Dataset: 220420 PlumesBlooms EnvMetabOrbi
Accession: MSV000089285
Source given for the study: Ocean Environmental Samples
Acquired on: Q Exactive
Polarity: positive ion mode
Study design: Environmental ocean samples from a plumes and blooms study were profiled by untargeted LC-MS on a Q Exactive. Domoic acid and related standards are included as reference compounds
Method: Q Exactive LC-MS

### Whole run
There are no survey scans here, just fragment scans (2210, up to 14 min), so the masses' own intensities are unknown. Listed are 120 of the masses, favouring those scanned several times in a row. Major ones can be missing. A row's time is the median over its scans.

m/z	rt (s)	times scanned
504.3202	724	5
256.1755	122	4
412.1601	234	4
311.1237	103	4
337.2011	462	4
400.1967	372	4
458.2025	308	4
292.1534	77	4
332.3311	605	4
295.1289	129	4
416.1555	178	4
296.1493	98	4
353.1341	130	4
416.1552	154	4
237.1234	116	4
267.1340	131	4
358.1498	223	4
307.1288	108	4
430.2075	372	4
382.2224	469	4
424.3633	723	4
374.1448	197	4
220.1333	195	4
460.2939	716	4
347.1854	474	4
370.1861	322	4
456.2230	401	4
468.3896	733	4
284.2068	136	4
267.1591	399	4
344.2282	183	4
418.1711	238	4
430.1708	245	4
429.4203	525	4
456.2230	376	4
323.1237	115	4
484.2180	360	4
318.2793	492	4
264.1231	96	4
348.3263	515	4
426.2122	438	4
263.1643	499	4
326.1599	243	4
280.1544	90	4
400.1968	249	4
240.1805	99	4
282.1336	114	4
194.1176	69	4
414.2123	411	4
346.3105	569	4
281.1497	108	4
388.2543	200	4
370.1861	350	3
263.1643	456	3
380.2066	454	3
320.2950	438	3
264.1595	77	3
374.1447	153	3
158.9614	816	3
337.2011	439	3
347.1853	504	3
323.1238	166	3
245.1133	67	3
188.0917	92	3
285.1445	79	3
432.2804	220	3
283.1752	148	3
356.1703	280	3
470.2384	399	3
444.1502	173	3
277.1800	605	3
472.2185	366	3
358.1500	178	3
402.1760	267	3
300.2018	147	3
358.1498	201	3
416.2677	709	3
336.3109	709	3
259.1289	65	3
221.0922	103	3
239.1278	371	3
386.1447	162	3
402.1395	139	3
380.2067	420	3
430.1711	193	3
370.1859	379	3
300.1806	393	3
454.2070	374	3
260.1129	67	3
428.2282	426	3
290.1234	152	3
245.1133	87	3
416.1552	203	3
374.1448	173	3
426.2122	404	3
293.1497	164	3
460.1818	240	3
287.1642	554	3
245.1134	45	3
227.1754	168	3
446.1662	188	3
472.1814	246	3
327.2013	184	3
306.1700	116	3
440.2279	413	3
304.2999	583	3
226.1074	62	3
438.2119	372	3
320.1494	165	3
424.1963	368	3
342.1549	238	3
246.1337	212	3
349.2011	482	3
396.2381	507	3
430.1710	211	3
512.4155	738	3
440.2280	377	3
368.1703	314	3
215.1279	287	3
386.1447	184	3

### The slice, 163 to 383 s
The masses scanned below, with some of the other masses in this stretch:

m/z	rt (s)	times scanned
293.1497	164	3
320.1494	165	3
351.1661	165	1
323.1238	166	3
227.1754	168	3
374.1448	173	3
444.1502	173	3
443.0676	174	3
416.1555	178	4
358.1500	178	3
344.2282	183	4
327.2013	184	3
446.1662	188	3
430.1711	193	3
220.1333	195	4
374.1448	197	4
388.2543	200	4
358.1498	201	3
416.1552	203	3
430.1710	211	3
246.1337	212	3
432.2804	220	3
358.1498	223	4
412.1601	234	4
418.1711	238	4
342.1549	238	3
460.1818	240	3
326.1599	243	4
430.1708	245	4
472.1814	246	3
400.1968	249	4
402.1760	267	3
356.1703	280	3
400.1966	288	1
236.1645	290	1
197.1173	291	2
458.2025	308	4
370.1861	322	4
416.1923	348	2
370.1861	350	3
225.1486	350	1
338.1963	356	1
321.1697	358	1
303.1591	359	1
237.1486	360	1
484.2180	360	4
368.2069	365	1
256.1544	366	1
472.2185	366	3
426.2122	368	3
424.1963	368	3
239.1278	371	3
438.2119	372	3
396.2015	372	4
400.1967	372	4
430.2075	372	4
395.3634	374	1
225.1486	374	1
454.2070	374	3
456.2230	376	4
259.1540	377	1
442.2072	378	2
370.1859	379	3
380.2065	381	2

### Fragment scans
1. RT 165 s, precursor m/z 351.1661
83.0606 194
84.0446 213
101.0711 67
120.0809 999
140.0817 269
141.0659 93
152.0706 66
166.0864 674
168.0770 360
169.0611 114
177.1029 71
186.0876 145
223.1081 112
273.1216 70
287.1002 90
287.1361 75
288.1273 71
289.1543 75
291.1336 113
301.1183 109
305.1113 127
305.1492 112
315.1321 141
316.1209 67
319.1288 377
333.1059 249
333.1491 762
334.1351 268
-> Tentatively Gln-Gly-Phe, NC(=O)CCC(N)C(=O)NCC(=O)NC(Cc1ccccc1)C(=O)O or a related isomer (C16H22N4O5, [M+H]+). Class: Polypeptides.
Peaks:
83.0606 C4H7N2+
84.0446 C4H6NO+
101.0711 C4H9N2O+
120.0809 C8H10N+
140.0817 C6H10N3O+
141.0659 C6H9N2O2+
152.0706 C8H10NO2+
166.0864 C9H12NO2+
168.0770 C7H10N3O2+
169.0611 C7H9N2O3+
177.1029 C10H13N2O+
186.0876 C7H12N3O3+
223.1081 C11H15N2O3+
287.1361 C11H19N4O5+ (C5H4 lost)
291.1336 C15H19N2O4+ (CH4N2O lost)

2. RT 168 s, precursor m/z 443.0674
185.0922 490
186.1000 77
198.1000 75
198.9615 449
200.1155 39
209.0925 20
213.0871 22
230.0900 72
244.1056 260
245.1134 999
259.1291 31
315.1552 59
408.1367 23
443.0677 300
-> Candidate ion formulas, none certain: C18H20ClN2O7S+ 0.40.

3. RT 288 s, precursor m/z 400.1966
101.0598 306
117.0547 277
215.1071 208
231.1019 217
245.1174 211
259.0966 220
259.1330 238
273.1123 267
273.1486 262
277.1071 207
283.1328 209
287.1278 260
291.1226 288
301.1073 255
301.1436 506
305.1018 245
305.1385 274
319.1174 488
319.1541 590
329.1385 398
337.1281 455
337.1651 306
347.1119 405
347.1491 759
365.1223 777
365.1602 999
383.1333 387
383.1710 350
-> C19H30NO8+; most likely C19H26O8 as [M+NH4]+. No structure assigned.
Peaks:
101.0598 C5H9O2+
117.0547 C5H9O3+
215.1071 C14H15O2+
259.1330 C16H19O3+
273.1123 C16H17O4+
273.1486 C17H21O3+
283.1328 C18H19O3+
287.1278 C17H19O4+
291.1226 C16H19O5+
301.1073 C17H17O5+
301.1436 C18H21O4+
305.1018 C16H17O6+
305.1385 C17H21O5+
319.1174 C17H19O6+
319.1541 C18H23O5+
329.1385 C19H21O5+
337.1281 C17H21O7+
337.1651 C18H25O6+ (CH5NO2 lost)
347.1491 C19H23O6+ (2 H2O + NH3 lost)
365.1602 C19H25O7+ (H2O + NH3 lost)
383.1710 C19H27O8+ (NH3 lost)

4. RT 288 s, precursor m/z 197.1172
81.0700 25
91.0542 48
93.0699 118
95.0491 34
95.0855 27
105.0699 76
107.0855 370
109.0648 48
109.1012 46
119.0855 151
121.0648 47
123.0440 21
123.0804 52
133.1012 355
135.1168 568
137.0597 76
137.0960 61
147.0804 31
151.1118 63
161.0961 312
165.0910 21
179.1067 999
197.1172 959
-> Loliolide, C11H16O3, [M+H]+, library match (level 2). SMILES C1(C)(C)CC(O)CC2(C)OC(=O)C=C12. Compound class: Benzofurans.
Peaks:
81.0700 C6H9+
91.0542 C7H7+
93.0699 C7H9+
95.0491 C6H7O+
95.0855 C7H11+
105.0699 C8H9+ (C3H8O3 lost)
107.0855 C8H11+ (C3H6O3 lost)
109.0648 C7H9O+ (C4H8O2 lost)
109.1012 C8H13+ (C3H4O3 lost)
119.0855 C9H11+ (C2H6O3 lost)
121.0648 C8H9O+ (C3H8O2 lost)
123.0440 C7H7O2+ (C4H10O lost)
123.0804 C8H11O+ (C3H6O2 lost)
133.1012 C10H13+ (CH2O2 + H2O lost)
135.1168 C10H15+ (CH2O3 lost)
137.0597 C8H9O2+ (C3H8O lost)
137.0960 C9H13O+ (C2H4O2 lost)
151.1118 C10H15O+ (CH2O2 lost)
161.0961 C11H13O+ (2 H2O lost)
179.1067 C11H15O2+ (H2O lost)
197.1172 precursor

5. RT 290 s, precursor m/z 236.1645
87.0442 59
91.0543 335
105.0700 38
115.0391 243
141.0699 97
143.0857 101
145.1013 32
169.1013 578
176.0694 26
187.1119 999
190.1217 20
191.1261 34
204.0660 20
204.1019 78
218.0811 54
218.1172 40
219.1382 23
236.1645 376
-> C14H22NO2+; most likely C14H18O2 as [M+NH4]+. No structure assigned.
Peaks:
87.0442 C4H7O2+
91.0543 C7H7+
141.0699 C11H9+
143.0857 C11H11+
169.1013 C13H13+
187.1119 C13H15O+
236.1645 precursor

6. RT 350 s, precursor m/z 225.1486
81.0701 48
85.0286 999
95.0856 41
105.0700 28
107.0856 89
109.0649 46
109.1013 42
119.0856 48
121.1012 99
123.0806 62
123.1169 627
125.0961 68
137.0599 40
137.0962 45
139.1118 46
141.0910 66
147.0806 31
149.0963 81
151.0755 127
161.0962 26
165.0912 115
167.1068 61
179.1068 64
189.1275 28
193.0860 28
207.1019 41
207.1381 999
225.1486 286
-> C13H21O3+; most likely C13H20O3 as [M+H]+. No structure assigned.
Peaks:
81.0701 C6H9+
85.0286 C4H5O2+
95.0856 C7H11+
107.0856 C8H11+
109.0649 C7H9O+
109.1013 C8H13+
119.0856 C9H11+
121.1012 C9H13+
123.0806 C8H11O+
123.1169 C9H15+
125.0961 C8H13O+
137.0599 C8H9O2+ (C5H12O lost)
137.0962 C9H13O+ (C4H8O2 lost)
139.1118 C9H15O+ (C4H6O2 lost)
141.0910 C8H13O2+ (C5H8O lost)
149.0963 C10H13O+ (C3H8O2 lost)
151.0755 C9H11O2+ (C4H10O lost)
165.0912 C10H13O2+ (C3H8O lost)
167.1068 C10H15O2+ (C3H6O lost)
179.1068 C11H15O2+ (C2H6O lost)
207.1381 C13H19O2+ (H2O lost)
225.1486 precursor

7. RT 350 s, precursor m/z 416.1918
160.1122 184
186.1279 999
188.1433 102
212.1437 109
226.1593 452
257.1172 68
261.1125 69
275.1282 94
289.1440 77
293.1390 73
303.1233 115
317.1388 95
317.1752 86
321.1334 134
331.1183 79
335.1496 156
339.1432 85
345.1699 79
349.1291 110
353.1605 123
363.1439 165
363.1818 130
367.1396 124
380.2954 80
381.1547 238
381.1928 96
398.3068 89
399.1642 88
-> Composition C19H30NO9+; not identified further.
Peaks:
160.1122 C11H14N+
186.1279 C13H16N+
188.1433 C13H18N+
212.1437 C15H18N+
226.1593 C16H20N+
257.1172 C16H17O3+
275.1282 C16H19O4+
289.1440 C17H21O4+
293.1390 C16H21O5+
303.1233 C17H19O5+
317.1388 C18H21O5+
321.1334 C17H21O6+
331.1183 C18H19O6+
335.1496 C18H23O6+
339.1432 C17H23O7+ (C2H7NO2 lost)
349.1291 C18H21O7+
353.1605 C18H25O7+ (CH5NO2 lost)
363.1439 C19H23O7+ (2 H2O + NH3 lost)
367.1396 C18H23O8+
381.1547 C19H25O8+ (H2O + NH3 lost)
399.1642 C19H27O9+ (NH3 lost)

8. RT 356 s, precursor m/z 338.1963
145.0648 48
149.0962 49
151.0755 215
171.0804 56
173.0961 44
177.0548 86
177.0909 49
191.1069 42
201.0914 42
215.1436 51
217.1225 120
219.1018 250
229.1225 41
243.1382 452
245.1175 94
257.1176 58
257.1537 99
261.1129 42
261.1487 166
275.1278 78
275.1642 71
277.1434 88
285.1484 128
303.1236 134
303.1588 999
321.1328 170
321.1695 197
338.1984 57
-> Composition C18H28NO5+; not identified further.
Peaks:
145.0648 C10H9O+
149.0962 C10H13O+
151.0755 C9H11O2+
171.0804 C12H11O+
173.0961 C12H13O+
177.0548 C10H9O3+
177.0909 C11H13O2+
191.1069 C12H15O2+
215.1436 C15H19O+
217.1225 C14H17O2+
219.1018 C13H15O3+
229.1225 C15H17O2+
243.1382 C16H19O2+
245.1175 C15H17O3+
257.1176 C16H17O3+
257.1537 C17H21O2+
261.1129 C15H17O4+
261.1487 C16H21O3+ (C2H7NO2 lost)
275.1278 C16H19O4+
275.1642 C17H23O3+ (CH5NO2 lost)
277.1434 C16H21O4+ (C2H7NO lost)
285.1484 C18H21O3+ (2 H2O + NH3 lost)
303.1588 C18H23O4+ (H2O + NH3 lost)
321.1695 C18H25O5+ (NH3 lost)
338.1984 precursor

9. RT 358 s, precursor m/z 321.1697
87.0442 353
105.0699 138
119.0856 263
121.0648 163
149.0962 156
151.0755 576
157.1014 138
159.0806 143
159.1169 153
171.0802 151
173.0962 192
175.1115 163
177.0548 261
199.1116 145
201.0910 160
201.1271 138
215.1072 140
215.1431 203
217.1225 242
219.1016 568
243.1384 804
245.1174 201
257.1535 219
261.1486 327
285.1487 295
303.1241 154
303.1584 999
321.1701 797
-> C18H25O5+; most likely C18H24O5 as [M+H]+. No structure assigned.
Peaks:
87.0442 C4H7O2+
105.0699 C8H9+
119.0856 C9H11+
121.0648 C8H9O+
149.0962 C10H13O+
151.0755 C9H11O2+
157.1014 C12H13+
159.0806 C11H11O+
159.1169 C12H15+
171.0802 C12H11O+
173.0962 C12H13O+
175.1115 C12H15O+
177.0548 C10H9O3+
199.1116 C14H15O+
201.0910 C13H13O2+
201.1271 C14H17O+
215.1072 C14H15O2+
215.1431 C15H19O+
217.1225 C14H17O2+
219.1016 C13H15O3+
243.1384 C16H19O2+ (C2H6O3 lost)
245.1174 C15H17O3+ (C3H8O2 lost)
257.1535 C17H21O2+ (CH2O2 + H2O lost)
261.1486 C16H21O3+ (C2H4O2 lost)
285.1487 C18H21O3+ (2 H2O lost)
303.1584 C18H23O4+ (H2O lost)
321.1701 precursor

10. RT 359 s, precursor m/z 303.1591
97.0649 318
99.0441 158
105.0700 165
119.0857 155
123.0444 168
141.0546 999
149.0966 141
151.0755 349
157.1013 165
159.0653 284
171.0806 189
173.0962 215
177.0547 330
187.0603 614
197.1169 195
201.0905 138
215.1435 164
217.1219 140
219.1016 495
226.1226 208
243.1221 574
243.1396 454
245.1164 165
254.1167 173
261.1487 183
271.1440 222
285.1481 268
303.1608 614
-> Composition C18H23O4+; not identified further.
Peaks:
97.0649 C6H9O+
99.0441 C5H7O2+
105.0700 C8H9+
119.0857 C9H11+
123.0444 C7H7O2+
141.0546 C7H9O3+
149.0966 C10H13O+
151.0755 C9H11O2+
157.1013 C12H13+
159.0653 C7H11O4+
171.0806 C12H11O+
173.0962 C12H13O+
177.0547 C10H9O3+
197.1169 C11H17O3+
201.0905 C13H13O2+
215.1435 C15H19O+ (C3H4O3 lost)
217.1219 C14H17O2+ (C4H6O2 lost)
219.1016 C13H15O3+ (C5H8O lost)
245.1164 C15H17O3+ (C3H6O lost)
261.1487 C16H21O3+ (C2H2O lost)
285.1481 C18H21O3+ (H2O lost)
303.1608 precursor

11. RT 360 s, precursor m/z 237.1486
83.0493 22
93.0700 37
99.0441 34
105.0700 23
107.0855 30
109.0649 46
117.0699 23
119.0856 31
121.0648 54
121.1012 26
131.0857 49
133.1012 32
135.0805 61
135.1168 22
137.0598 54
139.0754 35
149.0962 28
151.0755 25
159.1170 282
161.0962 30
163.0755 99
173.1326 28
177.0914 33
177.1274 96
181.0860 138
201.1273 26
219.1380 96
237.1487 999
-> C14H21O3+; most likely C14H20O3 as [M+H]+. No structure assigned.
Peaks:
83.0493 C5H7O+
93.0700 C7H9+
99.0441 C5H7O2+
105.0700 C8H9+
107.0855 C8H11+
109.0649 C7H9O+
117.0699 C9H9+
119.0856 C9H11+
121.0648 C8H9O+
121.1012 C9H13+
131.0857 C10H11+
133.1012 C10H13+
135.0805 C9H11O+
135.1168 C10H15+
137.0598 C8H9O2+
139.0754 C8H11O2+ (C6H10O lost)
149.0962 C10H13O+ (C4H8O2 lost)
151.0755 C9H11O2+ (C5H10O lost)
159.1170 C12H15+ (C2H6O3 lost)
161.0962 C11H13O+ (C3H8O2 lost)
163.0755 C10H11O2+ (C4H10O lost)
173.1326 C13H17+ (CH2O2 + H2O lost)
177.0914 C11H13O2+ (C3H8O lost)
177.1274 C12H17O+ (C2H4O2 lost)
181.0860 C10H13O3+ (C4H8 lost)
201.1273 C14H17O+ (2 H2O lost)
219.1380 C14H19O2+ (H2O lost)
237.1487 precursor

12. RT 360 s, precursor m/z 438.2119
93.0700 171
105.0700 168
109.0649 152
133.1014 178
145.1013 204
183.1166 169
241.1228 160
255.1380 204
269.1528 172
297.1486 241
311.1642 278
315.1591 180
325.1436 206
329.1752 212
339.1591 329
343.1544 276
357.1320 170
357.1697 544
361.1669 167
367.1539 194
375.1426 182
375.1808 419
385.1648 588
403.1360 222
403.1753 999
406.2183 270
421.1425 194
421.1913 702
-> C22H32NO8+; most likely C22H28O8 as [M+NH4]+. No structure assigned.
Peaks:
93.0700 C7H9+
105.0700 C8H9+
109.0649 C7H9O+
133.1014 C10H13+
145.1013 C11H13+
183.1166 C14H15+
241.1228 C16H17O2+
255.1380 C17H19O2+
297.1486 C19H21O3+
311.1642 C20H23O3+
315.1591 C19H23O4+
325.1436 C20H21O4+
329.1752 C20H25O4+
339.1591 C21H23O4+
343.1544 C20H23O5+
357.1697 C21H25O5+
367.1539 C22H23O5+
375.1808 C21H27O6+ (CH5NO2 lost)
385.1648 C22H25O6+ (2 H2O + NH3 lost)
403.1753 C22H27O7+ (H2O + NH3 lost)

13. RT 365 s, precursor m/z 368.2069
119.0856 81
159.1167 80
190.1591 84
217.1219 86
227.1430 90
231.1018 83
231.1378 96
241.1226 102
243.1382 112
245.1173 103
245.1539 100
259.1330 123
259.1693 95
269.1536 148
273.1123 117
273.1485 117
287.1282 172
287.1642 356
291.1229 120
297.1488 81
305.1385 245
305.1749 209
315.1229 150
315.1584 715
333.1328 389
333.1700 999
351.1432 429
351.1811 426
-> C19H30NO6+; most likely C19H26O6 as [M+NH4]+. No structure assigned.
Peaks:
119.0856 C9H11+
159.1167 C12H15+
190.1591 C13H20N+
217.1219 C14H17O2+
227.1430 C16H19O+
231.1378 C15H19O2+
241.1226 C16H17O2+
243.1382 C16H19O2+
245.1539 C16H21O2+
259.1330 C16H19O3+
259.1693 C17H23O2+
269.1536 C18H21O2+
273.1123 C16H17O4+
273.1485 C17H21O3+
287.1282 C17H19O4+
287.1642 C18H23O3+
291.1229 C16H19O5+
297.1488 C19H21O3+
305.1385 C17H21O5+
305.1749 C18H25O4+ (CH5NO2 lost)
315.1584 C19H23O4+ (2 H2O + NH3 lost)
333.1700 C19H25O5+ (H2O + NH3 lost)
351.1811 C19H27O6+ (NH3 lost)

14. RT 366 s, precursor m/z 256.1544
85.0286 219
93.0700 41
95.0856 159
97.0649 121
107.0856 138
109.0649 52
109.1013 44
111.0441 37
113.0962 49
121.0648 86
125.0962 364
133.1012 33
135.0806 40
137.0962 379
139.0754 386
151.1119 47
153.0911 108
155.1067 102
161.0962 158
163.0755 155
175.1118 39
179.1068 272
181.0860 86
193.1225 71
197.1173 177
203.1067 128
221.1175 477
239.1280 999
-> Composition C13H22NO4+; not identified further.
Peaks:
85.0286 C4H5O2+
93.0700 C7H9+
95.0856 C7H11+
97.0649 C6H9O+
107.0856 C8H11+
109.0649 C7H9O+
109.1013 C8H13+
113.0962 C7H13O+
121.0648 C8H9O+
125.0962 C8H13O+
135.0806 C9H11O+
137.0962 C9H13O+
139.0754 C8H11O2+
151.1119 C10H15O+
153.0911 C9H13O2+
155.1067 C9H15O2+
161.0962 C11H13O+
163.0755 C10H11O2+
179.1068 C11H15O2+ (C2H7NO2 lost)
181.0860 C10H13O3+ (C3H9NO lost)
193.1225 C12H17O2+ (CH5NO2 lost)
197.1173 C11H17O3+ (C2H5NO lost)
203.1067 C13H15O2+ (2 H2O + NH3 lost)
221.1175 C13H17O3+ (H2O + NH3 lost)
239.1280 C13H19O4+ (NH3 lost)

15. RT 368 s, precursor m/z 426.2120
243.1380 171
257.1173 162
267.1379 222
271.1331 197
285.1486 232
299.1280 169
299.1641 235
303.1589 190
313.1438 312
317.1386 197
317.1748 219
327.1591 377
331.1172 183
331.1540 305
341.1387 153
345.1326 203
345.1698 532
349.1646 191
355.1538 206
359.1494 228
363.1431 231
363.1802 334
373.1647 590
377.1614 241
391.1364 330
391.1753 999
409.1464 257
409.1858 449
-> C21H32NO8+; most likely C21H28O8 as [M+NH4]+. No structure assigned.
Peaks:
243.1380 C16H19O2+
267.1379 C18H19O2+
285.1486 C18H21O3+
299.1280 C18H19O4+
299.1641 C19H23O3+
303.1589 C18H23O4+
313.1438 C19H21O4+
317.1386 C18H21O5+
317.1748 C19H25O4+
327.1591 C20H23O4+
331.1172 C18H19O6+
331.1540 C19H23O5+
341.1387 C20H21O5+
345.1326 C19H21O6+
345.1698 C20H25O5+
349.1646 C19H25O6+ (C2H7NO2 lost)
355.1538 C21H23O5+
359.1494 C20H23O6+
363.1431 C19H23O7+
363.1802 C20H27O6+ (CH5NO2 lost)
373.1647 C21H25O6+ (2 H2O + NH3 lost)
391.1753 C21H27O7+ (H2O + NH3 lost)
409.1858 C21H29O8+ (NH3 lost)

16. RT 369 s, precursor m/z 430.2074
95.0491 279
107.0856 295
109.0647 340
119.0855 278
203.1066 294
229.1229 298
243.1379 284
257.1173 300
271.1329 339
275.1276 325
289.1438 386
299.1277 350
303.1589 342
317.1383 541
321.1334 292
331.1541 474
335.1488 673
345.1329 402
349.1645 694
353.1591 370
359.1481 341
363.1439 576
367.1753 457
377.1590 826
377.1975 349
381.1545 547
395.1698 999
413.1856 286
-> C20H32NO9+; most likely C20H28O9 as [M+NH4]+. No structure assigned.
Peaks:
95.0491 C6H7O+
107.0856 C8H11+
109.0647 C7H9O+
119.0855 C9H11+
203.1066 C13H15O2+
229.1229 C15H17O2+
271.1329 C17H19O3+
289.1438 C17H21O4+
299.1277 C18H19O4+
303.1589 C18H23O4+
317.1383 C18H21O5+
321.1334 C17H21O6+
331.1541 C19H23O5+
335.1488 C18H23O6+
345.1329 C19H21O6+
349.1645 C19H25O6+
353.1591 C18H25O7+ (C2H7NO2 lost)
359.1481 C20H23O6+
363.1439 C19H23O7+
367.1753 C19H27O7+ (CH5NO2 lost)
377.1590 C20H25O7+ (2 H2O + NH3 lost)
381.1545 C19H25O8+
395.1698 C20H27O8+ (H2O + NH3 lost)

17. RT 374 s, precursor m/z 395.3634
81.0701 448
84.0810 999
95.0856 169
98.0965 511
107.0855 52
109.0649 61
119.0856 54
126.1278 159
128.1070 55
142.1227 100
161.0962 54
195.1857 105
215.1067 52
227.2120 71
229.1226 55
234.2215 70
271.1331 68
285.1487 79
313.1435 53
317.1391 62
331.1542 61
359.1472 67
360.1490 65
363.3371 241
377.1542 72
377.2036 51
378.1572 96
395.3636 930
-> C24H47N2O2+; most likely C24H46N2O2 as [M+H]+. No structure assigned.
Peaks:
81.0701 C6H9+
84.0810 C5H10N+
95.0856 C7H11+
98.0965 C6H12N+
107.0855 C8H11+
109.0649 C7H9O+
119.0856 C9H11+
126.1278 C8H16N+
128.1070 C7H14NO+
142.1227 C8H16NO+
161.0962 C11H13O+
195.1857 C12H23N2+
227.2120 C13H27N2O+
234.2215 C16H28N+
363.3371 C23H43N2O+ (CH4O lost)
395.3636 precursor

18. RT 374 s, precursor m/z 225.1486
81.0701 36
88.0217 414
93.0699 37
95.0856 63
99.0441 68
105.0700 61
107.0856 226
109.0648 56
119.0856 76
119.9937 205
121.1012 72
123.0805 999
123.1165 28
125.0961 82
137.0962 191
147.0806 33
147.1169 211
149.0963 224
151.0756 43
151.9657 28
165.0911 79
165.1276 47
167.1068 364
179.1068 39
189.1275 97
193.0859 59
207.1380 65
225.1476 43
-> C13H21O3+; most likely C13H20O3 as [M+H]+. No structure assigned.
Peaks:
95.0856 C7H11+
99.0441 C5H7O2+
105.0700 C8H9+
107.0856 C8H11+
109.0648 C7H9O+
119.0856 C9H11+
121.1012 C9H13+
123.0805 C8H11O+
125.0961 C8H13O+
137.0962 C9H13O+ (C4H8O2 lost)
147.1169 C11H15+ (C2H6O3 lost)
149.0963 C10H13O+ (C3H8O2 lost)
151.0756 C9H11O2+ (C4H10O lost)
165.0911 C10H13O2+ (C3H8O lost)
165.1276 C11H17O+ (C2H4O2 lost)
167.1068 C10H15O2+ (C3H6O lost)
189.1275 C13H17O+ (2 H2O lost)
207.1380 C13H19O2+ (H2O lost)
225.1476 precursor

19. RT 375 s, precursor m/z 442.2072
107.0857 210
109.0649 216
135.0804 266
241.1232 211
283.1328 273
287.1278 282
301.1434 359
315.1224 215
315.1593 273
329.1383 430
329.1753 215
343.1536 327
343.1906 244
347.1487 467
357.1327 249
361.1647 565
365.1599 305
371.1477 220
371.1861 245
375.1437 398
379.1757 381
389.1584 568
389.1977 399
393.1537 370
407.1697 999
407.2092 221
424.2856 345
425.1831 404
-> C21H32NO9+; most likely C21H28O9 as [M+NH4]+. No structure assigned.
Peaks:
107.0857 C8H11+
109.0649 C7H9O+
135.0804 C9H11O+
241.1232 C16H17O2+
283.1328 C18H19O3+
301.1434 C18H21O4+
315.1224 C18H19O5+
315.1593 C19H23O4+
329.1383 C19H21O5+
329.1753 C20H25O4+
343.1536 C20H23O5+
347.1487 C19H23O6+
357.1327 C20H21O6+
361.1647 C20H25O6+
365.1599 C19H25O7+ (C2H7NO2 lost)
375.1437 C20H23O7+
379.1757 C20H27O7+ (CH5NO2 lost)
393.1537 C20H25O8+
407.1697 C21H27O8+ (H2O + NH3 lost)

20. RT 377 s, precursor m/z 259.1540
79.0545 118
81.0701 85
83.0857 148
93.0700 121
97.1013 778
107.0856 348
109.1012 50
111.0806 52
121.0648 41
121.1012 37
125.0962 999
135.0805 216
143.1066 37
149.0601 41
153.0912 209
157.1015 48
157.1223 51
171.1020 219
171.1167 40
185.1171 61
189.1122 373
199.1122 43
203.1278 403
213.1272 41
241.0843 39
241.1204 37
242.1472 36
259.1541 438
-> Composition C13H23O5+; not identified further.
Peaks:
79.0545 C6H7+
81.0701 C6H9+
83.0857 C6H11+
93.0700 C7H9+
97.1013 C7H13+
107.0856 C8H11+
109.1012 C8H13+
111.0806 C7H11O+
121.0648 C8H9O+
125.0962 C8H13O+
135.0805 C9H11O+
153.0912 C9H13O2+
157.1015 C12H13+
157.1223 C9H17O2+
171.1020 C9H15O3+ (C4H8O2 lost)
185.1171 C10H17O3+ (C3H6O2 lost)
189.1122 C9H17O4+ (C4H6O lost)
203.1278 C10H19O4+ (C3H4O lost)
259.1541 precursor

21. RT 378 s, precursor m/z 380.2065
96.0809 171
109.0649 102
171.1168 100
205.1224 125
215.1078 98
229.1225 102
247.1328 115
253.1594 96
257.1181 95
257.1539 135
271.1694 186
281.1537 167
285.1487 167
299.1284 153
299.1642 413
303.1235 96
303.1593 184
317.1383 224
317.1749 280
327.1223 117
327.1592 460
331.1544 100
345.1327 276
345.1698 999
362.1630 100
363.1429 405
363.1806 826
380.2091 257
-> C20H30NO6+; most likely C20H26O6 as [M+NH4]+. No structure assigned.
Peaks:
109.0649 C7H9O+
171.1168 C13H15+
205.1224 C13H17O2+
215.1078 C14H15O2+
229.1225 C15H17O2+
247.1328 C15H19O3+
253.1594 C18H21O+
257.1539 C17H21O2+
271.1694 C18H23O2+
281.1537 C19H21O2+
285.1487 C18H21O3+
299.1284 C18H19O4+
299.1642 C19H23O3+
303.1235 C17H19O5+
303.1593 C18H23O4+ (C2H7NO2 lost)
317.1383 C18H21O5+
317.1749 C19H25O4+ (CH5NO2 lost)
327.1592 C20H23O4+ (2 H2O + NH3 lost)
331.1544 C19H23O5+
345.1698 C20H25O5+ (H2O + NH3 lost)
363.1806 C20H27O6+ (NH3 lost)
380.2091 precursor

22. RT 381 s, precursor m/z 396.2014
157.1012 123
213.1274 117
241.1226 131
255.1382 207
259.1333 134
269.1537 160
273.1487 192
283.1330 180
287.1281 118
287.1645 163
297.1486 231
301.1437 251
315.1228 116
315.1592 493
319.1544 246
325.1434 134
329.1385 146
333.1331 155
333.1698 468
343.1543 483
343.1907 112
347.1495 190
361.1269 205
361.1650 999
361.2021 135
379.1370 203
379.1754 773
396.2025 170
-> C20H30NO7+; most likely C20H26O7 as [M+NH4]+. No structure assigned.
Peaks:
157.1012 C12H13+
213.1274 C15H17O+
255.1382 C17H19O2+
259.1333 C16H19O3+
269.1537 C18H21O2+
273.1487 C17H21O3+
283.1330 C18H19O3+
287.1281 C17H19O4+
287.1645 C18H23O3+
297.1486 C19H21O3+
301.1437 C18H21O4+
315.1228 C18H19O5+
315.1592 C19H23O4+
319.1544 C18H23O5+ (C2H7NO2 lost)
325.1434 C20H21O4+
329.1385 C19H21O5+
333.1331 C18H21O6+
333.1698 C19H25O5+ (CH5NO2 lost)
343.1543 C20H23O5+ (2 H2O + NH3 lost)
347.1495 C19H23O6+
361.1650 C20H25O6+ (H2O + NH3 lost)
379.1754 C20H27O7+ (NH3 lost)
396.2025 precursor

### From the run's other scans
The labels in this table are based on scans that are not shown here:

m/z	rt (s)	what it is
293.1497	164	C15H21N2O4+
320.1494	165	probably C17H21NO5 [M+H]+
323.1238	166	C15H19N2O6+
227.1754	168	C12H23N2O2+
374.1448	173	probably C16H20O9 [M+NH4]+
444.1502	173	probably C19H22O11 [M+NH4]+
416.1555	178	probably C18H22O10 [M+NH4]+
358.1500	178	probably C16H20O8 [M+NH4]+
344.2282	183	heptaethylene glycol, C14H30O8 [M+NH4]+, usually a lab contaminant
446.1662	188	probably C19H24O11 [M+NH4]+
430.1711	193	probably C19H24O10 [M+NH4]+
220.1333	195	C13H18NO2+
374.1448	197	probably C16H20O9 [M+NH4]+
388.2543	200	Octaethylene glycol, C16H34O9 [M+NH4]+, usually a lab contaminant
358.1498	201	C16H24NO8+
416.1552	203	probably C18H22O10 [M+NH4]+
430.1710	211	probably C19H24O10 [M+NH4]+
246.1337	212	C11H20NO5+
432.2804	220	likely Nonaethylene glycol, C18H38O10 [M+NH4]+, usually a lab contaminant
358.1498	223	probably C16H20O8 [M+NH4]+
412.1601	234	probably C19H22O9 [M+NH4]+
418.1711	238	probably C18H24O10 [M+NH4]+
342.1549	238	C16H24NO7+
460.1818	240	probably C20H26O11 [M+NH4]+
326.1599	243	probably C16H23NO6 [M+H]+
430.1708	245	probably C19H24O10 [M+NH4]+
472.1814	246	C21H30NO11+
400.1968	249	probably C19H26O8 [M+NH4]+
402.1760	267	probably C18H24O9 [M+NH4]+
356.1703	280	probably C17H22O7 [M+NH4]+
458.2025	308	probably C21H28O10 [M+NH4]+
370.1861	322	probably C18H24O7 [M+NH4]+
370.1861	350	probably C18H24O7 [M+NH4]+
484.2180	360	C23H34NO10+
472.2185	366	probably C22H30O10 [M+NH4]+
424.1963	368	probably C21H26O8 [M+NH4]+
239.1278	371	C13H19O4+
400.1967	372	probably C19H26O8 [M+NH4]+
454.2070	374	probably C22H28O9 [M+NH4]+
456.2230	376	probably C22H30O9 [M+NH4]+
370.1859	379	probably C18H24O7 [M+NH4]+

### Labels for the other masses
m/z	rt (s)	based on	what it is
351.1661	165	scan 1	tentatively Gln-Gly-Phe or an isomer, C16H22N4O5 [M+H]+
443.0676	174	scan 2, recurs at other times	unknown (perhaps background, or a peak's tail)
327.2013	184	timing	probably [M+H]+ of the molecule that gives 344.2282 (heptaethylene glycol), usually a lab contaminant
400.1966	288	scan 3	probably C19H26O8 [M+NH4]+
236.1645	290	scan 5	probably C14H18O2 [M+NH4]+
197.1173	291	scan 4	putatively Loliolide, C11H16O3 [M+H]+
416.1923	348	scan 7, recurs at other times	C19H30NO9+ (perhaps background, or a peak's tail)
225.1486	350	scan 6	probably C13H20O3 [M+H]+
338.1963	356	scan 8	C18H28NO5+
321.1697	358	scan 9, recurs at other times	probably C18H24O5 [M+H]+ (perhaps background, or a peak's tail)
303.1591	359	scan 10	C18H23O4+
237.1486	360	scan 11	probably C14H20O3 [M+H]+
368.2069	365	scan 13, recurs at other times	probably C19H26O6 [M+NH4]+ (perhaps background, or a peak's tail)
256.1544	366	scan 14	C13H22NO4+
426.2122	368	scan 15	probably C21H28O8 [M+NH4]+
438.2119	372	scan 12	probably C22H28O8 [M+NH4]+
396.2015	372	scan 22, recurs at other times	probably C20H26O7 [M+NH4]+ (perhaps background, or a peak's tail)
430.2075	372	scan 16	probably C20H28O9 [M+NH4]+
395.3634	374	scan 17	probably C24H46N2O2 [M+H]+
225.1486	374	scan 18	probably C13H20O3 [M+H]+
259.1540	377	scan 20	C13H23O5+
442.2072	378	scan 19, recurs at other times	probably C21H28O9 [M+NH4]+ (perhaps background, or a peak's tail)
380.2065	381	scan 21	probably C20H26O6 [M+NH4]+

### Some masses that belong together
- At 183 s, 2 masses probably come from one molecule, heptaethylene glycol (C14H30O8), usually a lab contaminant: 344.2282 [M+NH4]+ and 327.2013 [M+H]+.